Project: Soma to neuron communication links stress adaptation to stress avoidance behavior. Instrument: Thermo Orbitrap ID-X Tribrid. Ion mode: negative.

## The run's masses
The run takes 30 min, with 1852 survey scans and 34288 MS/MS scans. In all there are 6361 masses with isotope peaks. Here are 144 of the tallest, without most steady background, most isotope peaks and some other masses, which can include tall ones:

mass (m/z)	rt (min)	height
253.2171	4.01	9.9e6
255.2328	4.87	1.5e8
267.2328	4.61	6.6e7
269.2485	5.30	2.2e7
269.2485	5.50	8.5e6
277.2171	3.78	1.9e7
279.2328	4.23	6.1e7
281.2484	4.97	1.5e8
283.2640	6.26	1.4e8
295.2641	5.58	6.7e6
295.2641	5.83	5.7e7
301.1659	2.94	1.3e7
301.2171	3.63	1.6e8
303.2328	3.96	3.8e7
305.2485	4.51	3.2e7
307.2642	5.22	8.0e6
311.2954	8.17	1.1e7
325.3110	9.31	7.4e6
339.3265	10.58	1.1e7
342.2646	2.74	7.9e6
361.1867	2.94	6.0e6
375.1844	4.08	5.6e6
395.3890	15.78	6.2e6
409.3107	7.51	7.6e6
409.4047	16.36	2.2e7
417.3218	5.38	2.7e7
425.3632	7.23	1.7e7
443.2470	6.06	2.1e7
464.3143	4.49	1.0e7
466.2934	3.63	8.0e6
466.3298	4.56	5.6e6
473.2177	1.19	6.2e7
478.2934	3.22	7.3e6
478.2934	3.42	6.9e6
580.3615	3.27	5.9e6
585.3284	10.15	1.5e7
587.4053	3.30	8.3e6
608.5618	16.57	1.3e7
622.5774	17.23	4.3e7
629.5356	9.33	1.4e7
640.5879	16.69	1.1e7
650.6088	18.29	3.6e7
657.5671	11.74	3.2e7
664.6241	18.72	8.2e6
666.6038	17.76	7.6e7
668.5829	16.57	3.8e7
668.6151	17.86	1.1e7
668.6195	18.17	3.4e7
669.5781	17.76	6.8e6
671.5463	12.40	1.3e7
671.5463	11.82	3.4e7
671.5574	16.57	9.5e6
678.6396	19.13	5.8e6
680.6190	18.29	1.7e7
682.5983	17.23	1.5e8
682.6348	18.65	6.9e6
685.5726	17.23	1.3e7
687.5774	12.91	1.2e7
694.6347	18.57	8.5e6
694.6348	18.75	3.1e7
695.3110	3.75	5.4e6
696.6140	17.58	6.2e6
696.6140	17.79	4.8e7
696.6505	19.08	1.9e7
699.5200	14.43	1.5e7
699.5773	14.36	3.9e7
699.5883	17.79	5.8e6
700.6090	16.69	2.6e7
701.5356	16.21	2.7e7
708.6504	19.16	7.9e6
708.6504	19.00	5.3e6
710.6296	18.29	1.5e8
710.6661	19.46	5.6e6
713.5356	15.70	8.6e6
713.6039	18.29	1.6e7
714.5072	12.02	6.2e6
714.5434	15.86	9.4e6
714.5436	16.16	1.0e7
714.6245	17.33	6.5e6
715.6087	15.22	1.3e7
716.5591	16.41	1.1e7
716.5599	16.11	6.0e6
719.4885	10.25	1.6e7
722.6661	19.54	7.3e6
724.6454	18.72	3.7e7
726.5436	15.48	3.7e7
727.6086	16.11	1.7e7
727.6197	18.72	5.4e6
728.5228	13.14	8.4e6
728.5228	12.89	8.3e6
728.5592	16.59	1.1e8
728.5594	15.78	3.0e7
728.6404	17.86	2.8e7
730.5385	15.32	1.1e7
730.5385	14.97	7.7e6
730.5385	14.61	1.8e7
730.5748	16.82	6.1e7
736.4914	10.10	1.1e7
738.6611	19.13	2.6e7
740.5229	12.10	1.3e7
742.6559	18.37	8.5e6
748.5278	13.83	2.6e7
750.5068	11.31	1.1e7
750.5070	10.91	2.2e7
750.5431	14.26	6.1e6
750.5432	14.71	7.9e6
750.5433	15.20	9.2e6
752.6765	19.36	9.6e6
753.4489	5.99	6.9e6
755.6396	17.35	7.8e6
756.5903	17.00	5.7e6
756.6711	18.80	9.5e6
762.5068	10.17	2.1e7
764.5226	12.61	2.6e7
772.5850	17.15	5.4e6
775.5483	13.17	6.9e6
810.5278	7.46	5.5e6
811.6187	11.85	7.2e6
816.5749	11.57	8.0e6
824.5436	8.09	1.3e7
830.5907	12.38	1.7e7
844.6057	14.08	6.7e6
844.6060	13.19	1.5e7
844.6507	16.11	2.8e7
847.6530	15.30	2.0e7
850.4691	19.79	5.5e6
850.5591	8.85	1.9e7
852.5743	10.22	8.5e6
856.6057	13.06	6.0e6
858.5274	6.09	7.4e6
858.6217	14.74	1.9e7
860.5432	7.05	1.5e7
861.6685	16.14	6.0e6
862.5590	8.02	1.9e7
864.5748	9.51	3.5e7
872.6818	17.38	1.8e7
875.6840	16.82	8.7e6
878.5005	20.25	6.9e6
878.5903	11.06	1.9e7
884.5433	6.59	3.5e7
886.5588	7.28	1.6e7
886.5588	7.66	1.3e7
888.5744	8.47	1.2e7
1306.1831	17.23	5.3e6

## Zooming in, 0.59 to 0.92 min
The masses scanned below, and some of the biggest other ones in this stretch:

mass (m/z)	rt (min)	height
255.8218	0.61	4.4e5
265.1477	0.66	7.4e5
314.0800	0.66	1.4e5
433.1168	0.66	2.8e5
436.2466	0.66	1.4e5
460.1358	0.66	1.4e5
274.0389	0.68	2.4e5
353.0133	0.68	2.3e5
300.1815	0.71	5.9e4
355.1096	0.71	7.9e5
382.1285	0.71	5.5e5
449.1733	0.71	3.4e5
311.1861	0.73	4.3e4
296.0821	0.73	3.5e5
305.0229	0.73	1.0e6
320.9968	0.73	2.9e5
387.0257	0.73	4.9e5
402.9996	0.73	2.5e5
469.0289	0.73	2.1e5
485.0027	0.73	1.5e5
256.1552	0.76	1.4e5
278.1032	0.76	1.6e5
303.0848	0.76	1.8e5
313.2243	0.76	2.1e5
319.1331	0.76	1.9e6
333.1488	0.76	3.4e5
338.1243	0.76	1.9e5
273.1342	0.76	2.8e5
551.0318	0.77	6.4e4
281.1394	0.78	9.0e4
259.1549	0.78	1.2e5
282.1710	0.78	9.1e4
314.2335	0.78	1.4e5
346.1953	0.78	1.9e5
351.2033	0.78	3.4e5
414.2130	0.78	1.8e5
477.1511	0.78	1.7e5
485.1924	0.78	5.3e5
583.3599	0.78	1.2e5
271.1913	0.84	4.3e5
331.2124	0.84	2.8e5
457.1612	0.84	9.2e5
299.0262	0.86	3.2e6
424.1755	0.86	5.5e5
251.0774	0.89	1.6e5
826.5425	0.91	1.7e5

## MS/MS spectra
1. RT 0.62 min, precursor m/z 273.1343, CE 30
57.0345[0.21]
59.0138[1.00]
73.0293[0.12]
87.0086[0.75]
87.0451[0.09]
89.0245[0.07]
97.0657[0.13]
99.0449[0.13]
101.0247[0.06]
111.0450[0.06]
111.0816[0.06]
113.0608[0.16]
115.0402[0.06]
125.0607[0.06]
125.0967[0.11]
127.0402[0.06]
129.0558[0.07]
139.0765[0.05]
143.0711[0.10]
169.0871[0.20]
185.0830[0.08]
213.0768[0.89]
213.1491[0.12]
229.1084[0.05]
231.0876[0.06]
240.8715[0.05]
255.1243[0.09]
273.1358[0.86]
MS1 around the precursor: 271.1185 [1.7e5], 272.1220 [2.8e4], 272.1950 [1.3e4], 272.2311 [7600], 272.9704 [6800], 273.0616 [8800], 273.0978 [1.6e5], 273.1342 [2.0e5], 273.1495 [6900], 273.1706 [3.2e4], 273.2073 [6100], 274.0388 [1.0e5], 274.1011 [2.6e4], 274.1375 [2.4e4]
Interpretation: Ion formula C13H21O6-; adduct and structure open.
Annotated peaks: m/z 57.0345 C3H5O-; m/z 59.0138 C2H3O2-; m/z 73.0293 C3H5O2-; m/z 87.0086 C3H3O3- (loss of C10H18O3); m/z 87.0451 C4H7O2- (loss of C9H14O4); m/z 89.0245 C3H5O3- (loss of C10H16O3); m/z 97.0657 C6H9O- (loss of C7H12O5); m/z 99.0449 C5H7O2- (loss of C8H14O4); m/z 101.0247 C4H5O3- (loss of C9H16O3); m/z 111.0450 C6H7O2- (loss of C7H14O4); m/z 111.0816 C7H11O- (loss of C6H10O5); m/z 113.0608 C6H9O2- (loss of C7H12O4); m/z 115.0402 C5H7O3- (loss of C8H14O3); m/z 125.0607 C7H9O2- (loss of C6H12O4); m/z 125.0967 C8H13O- (loss of C5H8O5); m/z 127.0402 C6H7O3- (loss of C7H14O3); m/z 129.0558 C6H9O3- (loss of C7H12O3); m/z 139.0765 C8H11O2- (loss of C5H10O4); m/z 143.0711 C7H11O3- (loss of C6H10O3); m/z 169.0871 C9H13O3- (loss of C4H8O3); m/z 213.0768 C10H13O5- (loss of C3H8O); m/z 229.1084 C11H17O5- (loss of C2H4O); m/z 231.0876 C10H15O6- (loss of C3H6); m/z 255.1243 C13H19O5- (loss of H2O); m/z 273.1358 precursor

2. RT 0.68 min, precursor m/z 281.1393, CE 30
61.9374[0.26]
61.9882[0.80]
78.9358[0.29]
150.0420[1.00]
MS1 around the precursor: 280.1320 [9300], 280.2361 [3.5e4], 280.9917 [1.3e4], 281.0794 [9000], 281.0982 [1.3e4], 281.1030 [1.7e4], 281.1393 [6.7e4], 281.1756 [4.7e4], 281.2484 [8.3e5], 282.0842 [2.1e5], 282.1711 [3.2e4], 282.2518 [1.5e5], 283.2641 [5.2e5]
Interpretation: Best ion formula, uncertain: C15H21O5-. This scan alone may not settle the call. The spectrum may be mixed.

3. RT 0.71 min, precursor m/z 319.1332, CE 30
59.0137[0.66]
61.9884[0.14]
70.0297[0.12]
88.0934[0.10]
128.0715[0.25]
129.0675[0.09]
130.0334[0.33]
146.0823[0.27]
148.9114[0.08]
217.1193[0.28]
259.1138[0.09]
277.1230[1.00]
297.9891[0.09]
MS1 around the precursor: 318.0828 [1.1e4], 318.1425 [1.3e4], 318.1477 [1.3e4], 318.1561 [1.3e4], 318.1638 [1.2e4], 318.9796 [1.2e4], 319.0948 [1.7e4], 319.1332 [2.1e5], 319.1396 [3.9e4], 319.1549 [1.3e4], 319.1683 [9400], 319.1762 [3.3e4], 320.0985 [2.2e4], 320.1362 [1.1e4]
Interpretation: Ion formula C13H23N2O5S-; adduct and structure open. Likely class: Carboxylic acids and derivatives.
Annotated peaks: m/z 59.0137 C2H3O2-; m/z 70.0297 C3H4NO-; m/z 128.0715 C6H10NO2- (loss of C7H13NO3S); m/z 129.0675 C5H9N2O2- (loss of C8H14O3S); m/z 130.0334 C5H8NOS- (loss of C8H15NO4); m/z 146.0823 C6H12NO3- (loss of C7H11NO2S); m/z 217.1193 C9H17N2O4- (loss of C4H6OS); m/z 277.1230 C11H21N2O4S- (loss of C2H2O)

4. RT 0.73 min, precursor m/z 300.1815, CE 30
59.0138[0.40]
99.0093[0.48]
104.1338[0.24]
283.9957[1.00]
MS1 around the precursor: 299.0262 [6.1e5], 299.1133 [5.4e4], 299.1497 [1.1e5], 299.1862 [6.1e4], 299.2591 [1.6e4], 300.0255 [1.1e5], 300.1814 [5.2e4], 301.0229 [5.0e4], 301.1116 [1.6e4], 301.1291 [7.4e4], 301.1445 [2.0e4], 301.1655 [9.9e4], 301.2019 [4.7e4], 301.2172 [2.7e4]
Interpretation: Best ion formula, uncertain: C15H26NO5-. This scan alone may not settle the call. The spectrum may be mixed.

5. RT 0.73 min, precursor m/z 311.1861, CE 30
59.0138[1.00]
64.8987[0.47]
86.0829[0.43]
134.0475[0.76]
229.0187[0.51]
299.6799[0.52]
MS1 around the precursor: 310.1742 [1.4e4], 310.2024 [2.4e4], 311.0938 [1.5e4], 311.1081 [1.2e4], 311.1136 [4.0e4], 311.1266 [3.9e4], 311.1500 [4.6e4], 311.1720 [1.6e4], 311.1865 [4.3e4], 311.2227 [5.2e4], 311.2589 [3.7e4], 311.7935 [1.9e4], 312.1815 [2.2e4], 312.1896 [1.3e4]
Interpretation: Best ion formula, uncertain: C17H27O5-. Another ion of the same compound would help confirm this. The spectrum may be mixed.

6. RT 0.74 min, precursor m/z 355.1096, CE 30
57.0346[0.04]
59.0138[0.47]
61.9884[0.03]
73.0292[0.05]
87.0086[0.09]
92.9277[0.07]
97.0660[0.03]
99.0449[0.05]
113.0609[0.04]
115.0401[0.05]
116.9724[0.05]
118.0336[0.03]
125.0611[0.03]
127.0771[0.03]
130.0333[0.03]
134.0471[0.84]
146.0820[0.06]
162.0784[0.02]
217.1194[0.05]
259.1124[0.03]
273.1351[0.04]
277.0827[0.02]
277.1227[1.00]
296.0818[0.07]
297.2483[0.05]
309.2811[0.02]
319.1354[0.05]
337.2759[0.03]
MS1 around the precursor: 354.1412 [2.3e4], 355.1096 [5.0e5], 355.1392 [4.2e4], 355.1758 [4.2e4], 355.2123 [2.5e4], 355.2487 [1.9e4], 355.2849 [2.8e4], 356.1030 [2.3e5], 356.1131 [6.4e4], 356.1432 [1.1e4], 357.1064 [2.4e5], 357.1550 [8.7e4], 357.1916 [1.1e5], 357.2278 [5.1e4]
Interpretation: C13H24ClN2O5S-; most likely C13H24N2O5S as [M+Cl]-. No structure assigned. Likely class: Carboxylic acids and derivatives. Another ion of the same compound would help confirm this.
Annotated peaks: m/z 59.0138 C2H3O2-; m/z 73.0292 C3H5O2-; m/z 87.0086 C3H3O3-; m/z 99.0449 C5H7O2-; m/z 115.0401 C5H7O3-; m/z 146.0820 C6H12NO3-; m/z 217.1194 C9H17N2O4- (loss of C4H7ClOS); m/z 277.1227 C11H21N2O4S- (loss of C2H3ClO)

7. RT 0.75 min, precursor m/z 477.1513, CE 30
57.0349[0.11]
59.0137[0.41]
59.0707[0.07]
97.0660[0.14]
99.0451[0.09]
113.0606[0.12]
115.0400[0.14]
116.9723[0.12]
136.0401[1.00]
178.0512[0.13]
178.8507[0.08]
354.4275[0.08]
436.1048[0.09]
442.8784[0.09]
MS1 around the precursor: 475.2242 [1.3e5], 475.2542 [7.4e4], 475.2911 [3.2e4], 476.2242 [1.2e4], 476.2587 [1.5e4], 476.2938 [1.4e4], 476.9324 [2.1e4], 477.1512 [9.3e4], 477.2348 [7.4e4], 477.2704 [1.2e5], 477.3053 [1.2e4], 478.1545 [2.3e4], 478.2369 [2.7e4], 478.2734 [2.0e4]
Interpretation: Ranked ion formulas (unconfirmed): C22H25N2O10- 0.41; C23H29N2O5S2- 0.19. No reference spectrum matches. The spectrum may be mixed.

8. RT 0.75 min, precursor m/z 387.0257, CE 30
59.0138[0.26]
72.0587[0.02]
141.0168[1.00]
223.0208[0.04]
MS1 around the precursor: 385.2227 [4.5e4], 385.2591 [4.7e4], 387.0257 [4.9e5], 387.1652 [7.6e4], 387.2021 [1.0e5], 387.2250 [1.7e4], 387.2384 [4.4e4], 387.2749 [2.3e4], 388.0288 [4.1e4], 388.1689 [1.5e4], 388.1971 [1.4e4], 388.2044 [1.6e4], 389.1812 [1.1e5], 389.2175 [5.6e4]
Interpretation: Probably not a sample metabolite as such: salt cluster ion, C10H15O10Na4-.

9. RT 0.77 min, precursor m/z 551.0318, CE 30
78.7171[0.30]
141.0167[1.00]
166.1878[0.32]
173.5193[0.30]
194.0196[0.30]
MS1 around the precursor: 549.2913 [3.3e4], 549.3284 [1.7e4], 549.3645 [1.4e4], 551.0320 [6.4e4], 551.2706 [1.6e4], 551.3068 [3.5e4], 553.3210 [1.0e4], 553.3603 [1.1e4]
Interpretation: Probably not a sample metabolite as such: salt cluster ion, C14H21O14Na6-. This scan alone may not settle the call.

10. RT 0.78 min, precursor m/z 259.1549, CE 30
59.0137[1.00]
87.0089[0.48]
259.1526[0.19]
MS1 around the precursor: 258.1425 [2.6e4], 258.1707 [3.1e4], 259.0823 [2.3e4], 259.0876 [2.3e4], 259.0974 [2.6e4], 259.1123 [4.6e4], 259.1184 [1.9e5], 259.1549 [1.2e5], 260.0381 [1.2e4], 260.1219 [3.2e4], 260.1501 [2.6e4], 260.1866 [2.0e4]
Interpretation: Ion formula C13H23O5-; adduct and structure open.
Annotated peaks: m/z 59.0137 C2H3O2-; m/z 87.0089 C3H3O3- (loss of C10H20O2); m/z 259.1526 precursor

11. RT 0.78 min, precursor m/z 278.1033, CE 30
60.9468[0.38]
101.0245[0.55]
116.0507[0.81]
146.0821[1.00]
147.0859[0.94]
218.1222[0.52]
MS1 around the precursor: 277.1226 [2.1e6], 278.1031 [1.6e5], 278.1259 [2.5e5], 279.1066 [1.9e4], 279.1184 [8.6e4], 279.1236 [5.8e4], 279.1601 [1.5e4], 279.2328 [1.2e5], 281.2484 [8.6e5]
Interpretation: Best ion formula, uncertain: C14H16NO5-. This scan alone may not settle the call. The spectrum may be mixed.
Annotated peaks: m/z 101.0245 C4H5O3- (loss of C10H11NO2); m/z 116.0507 C8H6N- (loss of C6H10O5); m/z 146.0821 C6H12NO3- (loss of C8H4O2)

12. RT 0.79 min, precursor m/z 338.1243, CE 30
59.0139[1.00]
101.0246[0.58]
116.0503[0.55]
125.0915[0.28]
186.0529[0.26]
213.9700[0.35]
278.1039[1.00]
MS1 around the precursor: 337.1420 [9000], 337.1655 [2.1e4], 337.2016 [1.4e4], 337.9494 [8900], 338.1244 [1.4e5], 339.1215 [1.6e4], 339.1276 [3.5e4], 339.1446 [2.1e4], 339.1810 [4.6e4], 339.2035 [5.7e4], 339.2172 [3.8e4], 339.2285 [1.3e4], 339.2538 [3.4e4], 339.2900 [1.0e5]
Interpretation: Ion formula C16H20NO7-; adduct and structure open.
Annotated peaks: m/z 59.0139 C2H3O2-; m/z 101.0246 C4H5O3-; m/z 116.0503 C8H6N-; m/z 186.0529 C8H10O5-•; m/z 278.1039 C14H16NO5- (loss of C2H4O2)

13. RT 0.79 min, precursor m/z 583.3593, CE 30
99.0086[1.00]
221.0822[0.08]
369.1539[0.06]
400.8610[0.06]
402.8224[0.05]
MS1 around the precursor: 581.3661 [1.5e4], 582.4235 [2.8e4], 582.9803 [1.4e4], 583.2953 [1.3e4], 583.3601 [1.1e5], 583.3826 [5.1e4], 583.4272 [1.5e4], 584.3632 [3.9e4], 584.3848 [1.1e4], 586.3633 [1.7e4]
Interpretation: Ranked ion formulas (unconfirmed): C30H51N2O9- 0.47. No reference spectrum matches.

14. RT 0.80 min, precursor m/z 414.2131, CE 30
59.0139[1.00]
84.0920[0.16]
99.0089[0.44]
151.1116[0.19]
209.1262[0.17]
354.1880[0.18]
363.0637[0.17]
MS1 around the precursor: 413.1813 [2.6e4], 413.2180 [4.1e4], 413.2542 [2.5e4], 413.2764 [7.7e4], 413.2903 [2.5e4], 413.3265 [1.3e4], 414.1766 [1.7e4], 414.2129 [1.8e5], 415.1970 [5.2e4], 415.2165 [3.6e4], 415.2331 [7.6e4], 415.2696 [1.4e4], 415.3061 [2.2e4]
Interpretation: Ranked ion formulas (unconfirmed): C20H32NO8- 0.71. Under C20H32NO8-: assigned ions: 99.0089 C4H3O3-, 59.0139 C2H3O2-. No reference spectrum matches.

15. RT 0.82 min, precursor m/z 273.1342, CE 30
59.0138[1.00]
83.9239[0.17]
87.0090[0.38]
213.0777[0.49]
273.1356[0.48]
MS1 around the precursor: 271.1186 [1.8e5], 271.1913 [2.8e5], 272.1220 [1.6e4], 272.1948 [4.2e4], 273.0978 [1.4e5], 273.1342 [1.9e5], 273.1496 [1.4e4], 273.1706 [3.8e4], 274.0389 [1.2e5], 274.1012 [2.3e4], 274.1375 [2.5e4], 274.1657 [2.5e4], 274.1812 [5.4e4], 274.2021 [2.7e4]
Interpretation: Ion formula C13H21O6-; adduct and structure open.
Annotated peaks: m/z 59.0138 C2H3O2-; m/z 87.0090 C3H3O3- (loss of C10H18O3); m/z 213.0777 C10H13O5- (loss of C3H8O); m/z 273.1356 precursor

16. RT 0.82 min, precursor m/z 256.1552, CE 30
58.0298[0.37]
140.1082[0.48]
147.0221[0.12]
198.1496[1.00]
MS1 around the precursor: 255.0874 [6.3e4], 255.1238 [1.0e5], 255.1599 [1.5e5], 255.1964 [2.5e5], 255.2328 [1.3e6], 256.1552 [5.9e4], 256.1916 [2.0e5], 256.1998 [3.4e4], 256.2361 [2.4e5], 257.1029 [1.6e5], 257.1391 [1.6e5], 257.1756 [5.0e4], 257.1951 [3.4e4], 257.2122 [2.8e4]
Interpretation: Best ion formula, uncertain: C13H22NO4-. The spectrum may be mixed.
Annotated peaks: m/z 58.0298 C2H4NO- (loss of C11H18O3); m/z 140.1082 C8H14NO- (loss of C5H8O3); m/z 198.1496 C11H20NO2- (loss of C2H2O2)

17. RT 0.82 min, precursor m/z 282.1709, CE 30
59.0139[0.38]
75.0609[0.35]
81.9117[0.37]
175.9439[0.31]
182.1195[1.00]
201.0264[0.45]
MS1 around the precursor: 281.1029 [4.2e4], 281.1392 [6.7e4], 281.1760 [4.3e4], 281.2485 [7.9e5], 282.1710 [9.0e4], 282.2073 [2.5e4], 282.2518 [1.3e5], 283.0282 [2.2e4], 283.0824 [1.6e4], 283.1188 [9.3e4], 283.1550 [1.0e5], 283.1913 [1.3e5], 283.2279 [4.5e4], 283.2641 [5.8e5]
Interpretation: Best ion formula, uncertain: C15H24NO4-. This scan alone may not settle the call. The spectrum may be mixed.

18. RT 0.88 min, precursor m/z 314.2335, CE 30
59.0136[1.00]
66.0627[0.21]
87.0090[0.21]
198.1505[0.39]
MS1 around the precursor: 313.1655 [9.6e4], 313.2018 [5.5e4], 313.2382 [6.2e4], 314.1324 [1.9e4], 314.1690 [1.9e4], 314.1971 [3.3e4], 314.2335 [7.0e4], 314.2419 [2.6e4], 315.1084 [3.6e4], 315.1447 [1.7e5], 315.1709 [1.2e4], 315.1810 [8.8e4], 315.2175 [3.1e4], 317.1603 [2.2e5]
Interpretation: Best ion formula, uncertain: C17H32NO4-. The spectrum may be mixed.
Annotated peaks: m/z 59.0136 C2H3O2-; m/z 87.0090 C3H3O3-; m/z 198.1505 C11H20NO2- (loss of C6H12O2)

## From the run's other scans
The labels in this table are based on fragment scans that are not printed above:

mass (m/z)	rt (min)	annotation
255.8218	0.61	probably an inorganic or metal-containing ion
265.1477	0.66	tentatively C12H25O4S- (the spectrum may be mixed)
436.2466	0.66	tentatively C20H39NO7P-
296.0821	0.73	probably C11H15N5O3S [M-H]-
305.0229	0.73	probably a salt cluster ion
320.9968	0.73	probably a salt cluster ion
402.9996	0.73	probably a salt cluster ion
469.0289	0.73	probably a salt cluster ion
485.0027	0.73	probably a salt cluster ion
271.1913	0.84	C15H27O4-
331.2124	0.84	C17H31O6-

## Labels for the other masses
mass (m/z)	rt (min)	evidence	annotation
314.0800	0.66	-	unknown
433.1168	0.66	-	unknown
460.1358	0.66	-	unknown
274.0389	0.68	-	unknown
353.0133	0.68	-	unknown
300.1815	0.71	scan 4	tentatively C15H26NO5- (the spectrum may be mixed)
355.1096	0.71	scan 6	probably C13H24N2O5S [M+Cl]-
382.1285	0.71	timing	probably [M+NO3]- of the molecule that gives 355.1096 (C13H24N2O5S)
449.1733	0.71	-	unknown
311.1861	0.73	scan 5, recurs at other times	tentatively C17H27O5- (the spectrum may be mixed) (perhaps background, or a peak's tail)
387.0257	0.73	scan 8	probably a salt cluster ion
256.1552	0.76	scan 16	tentatively C13H22NO4- (the spectrum may be mixed)
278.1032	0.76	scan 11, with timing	C14H16NO5-, probably an in-source fragment of the molecule that gives 338.1243 (C16H20NO7-)
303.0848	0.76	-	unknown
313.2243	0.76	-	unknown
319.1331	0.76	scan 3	C13H23N2O5S-
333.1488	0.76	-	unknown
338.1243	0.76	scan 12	C16H20NO7-
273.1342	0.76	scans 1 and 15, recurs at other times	C13H21O6- (perhaps background, or a peak's tail)
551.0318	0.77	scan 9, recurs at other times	probably a salt cluster ion (perhaps background, or a peak's tail)
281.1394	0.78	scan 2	tentatively C15H21O5- (the spectrum may be mixed)
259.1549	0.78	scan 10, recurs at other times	C13H23O5- (perhaps background, or a peak's tail)
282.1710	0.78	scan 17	tentatively C15H24NO4- (the spectrum may be mixed)
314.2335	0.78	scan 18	tentatively C17H32NO4- (the spectrum may be mixed)
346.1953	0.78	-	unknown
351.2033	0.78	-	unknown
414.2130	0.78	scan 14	unknown
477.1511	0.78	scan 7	unknown
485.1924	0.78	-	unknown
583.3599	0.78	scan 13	unknown
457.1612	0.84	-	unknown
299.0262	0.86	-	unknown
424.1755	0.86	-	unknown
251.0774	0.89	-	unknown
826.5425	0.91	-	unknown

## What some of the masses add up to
- At 0.71 min, 2 masses probably come from one molecule, C13H24N2O5S: 355.1096 [M+Cl]- and 382.1285 [M+NO3]-.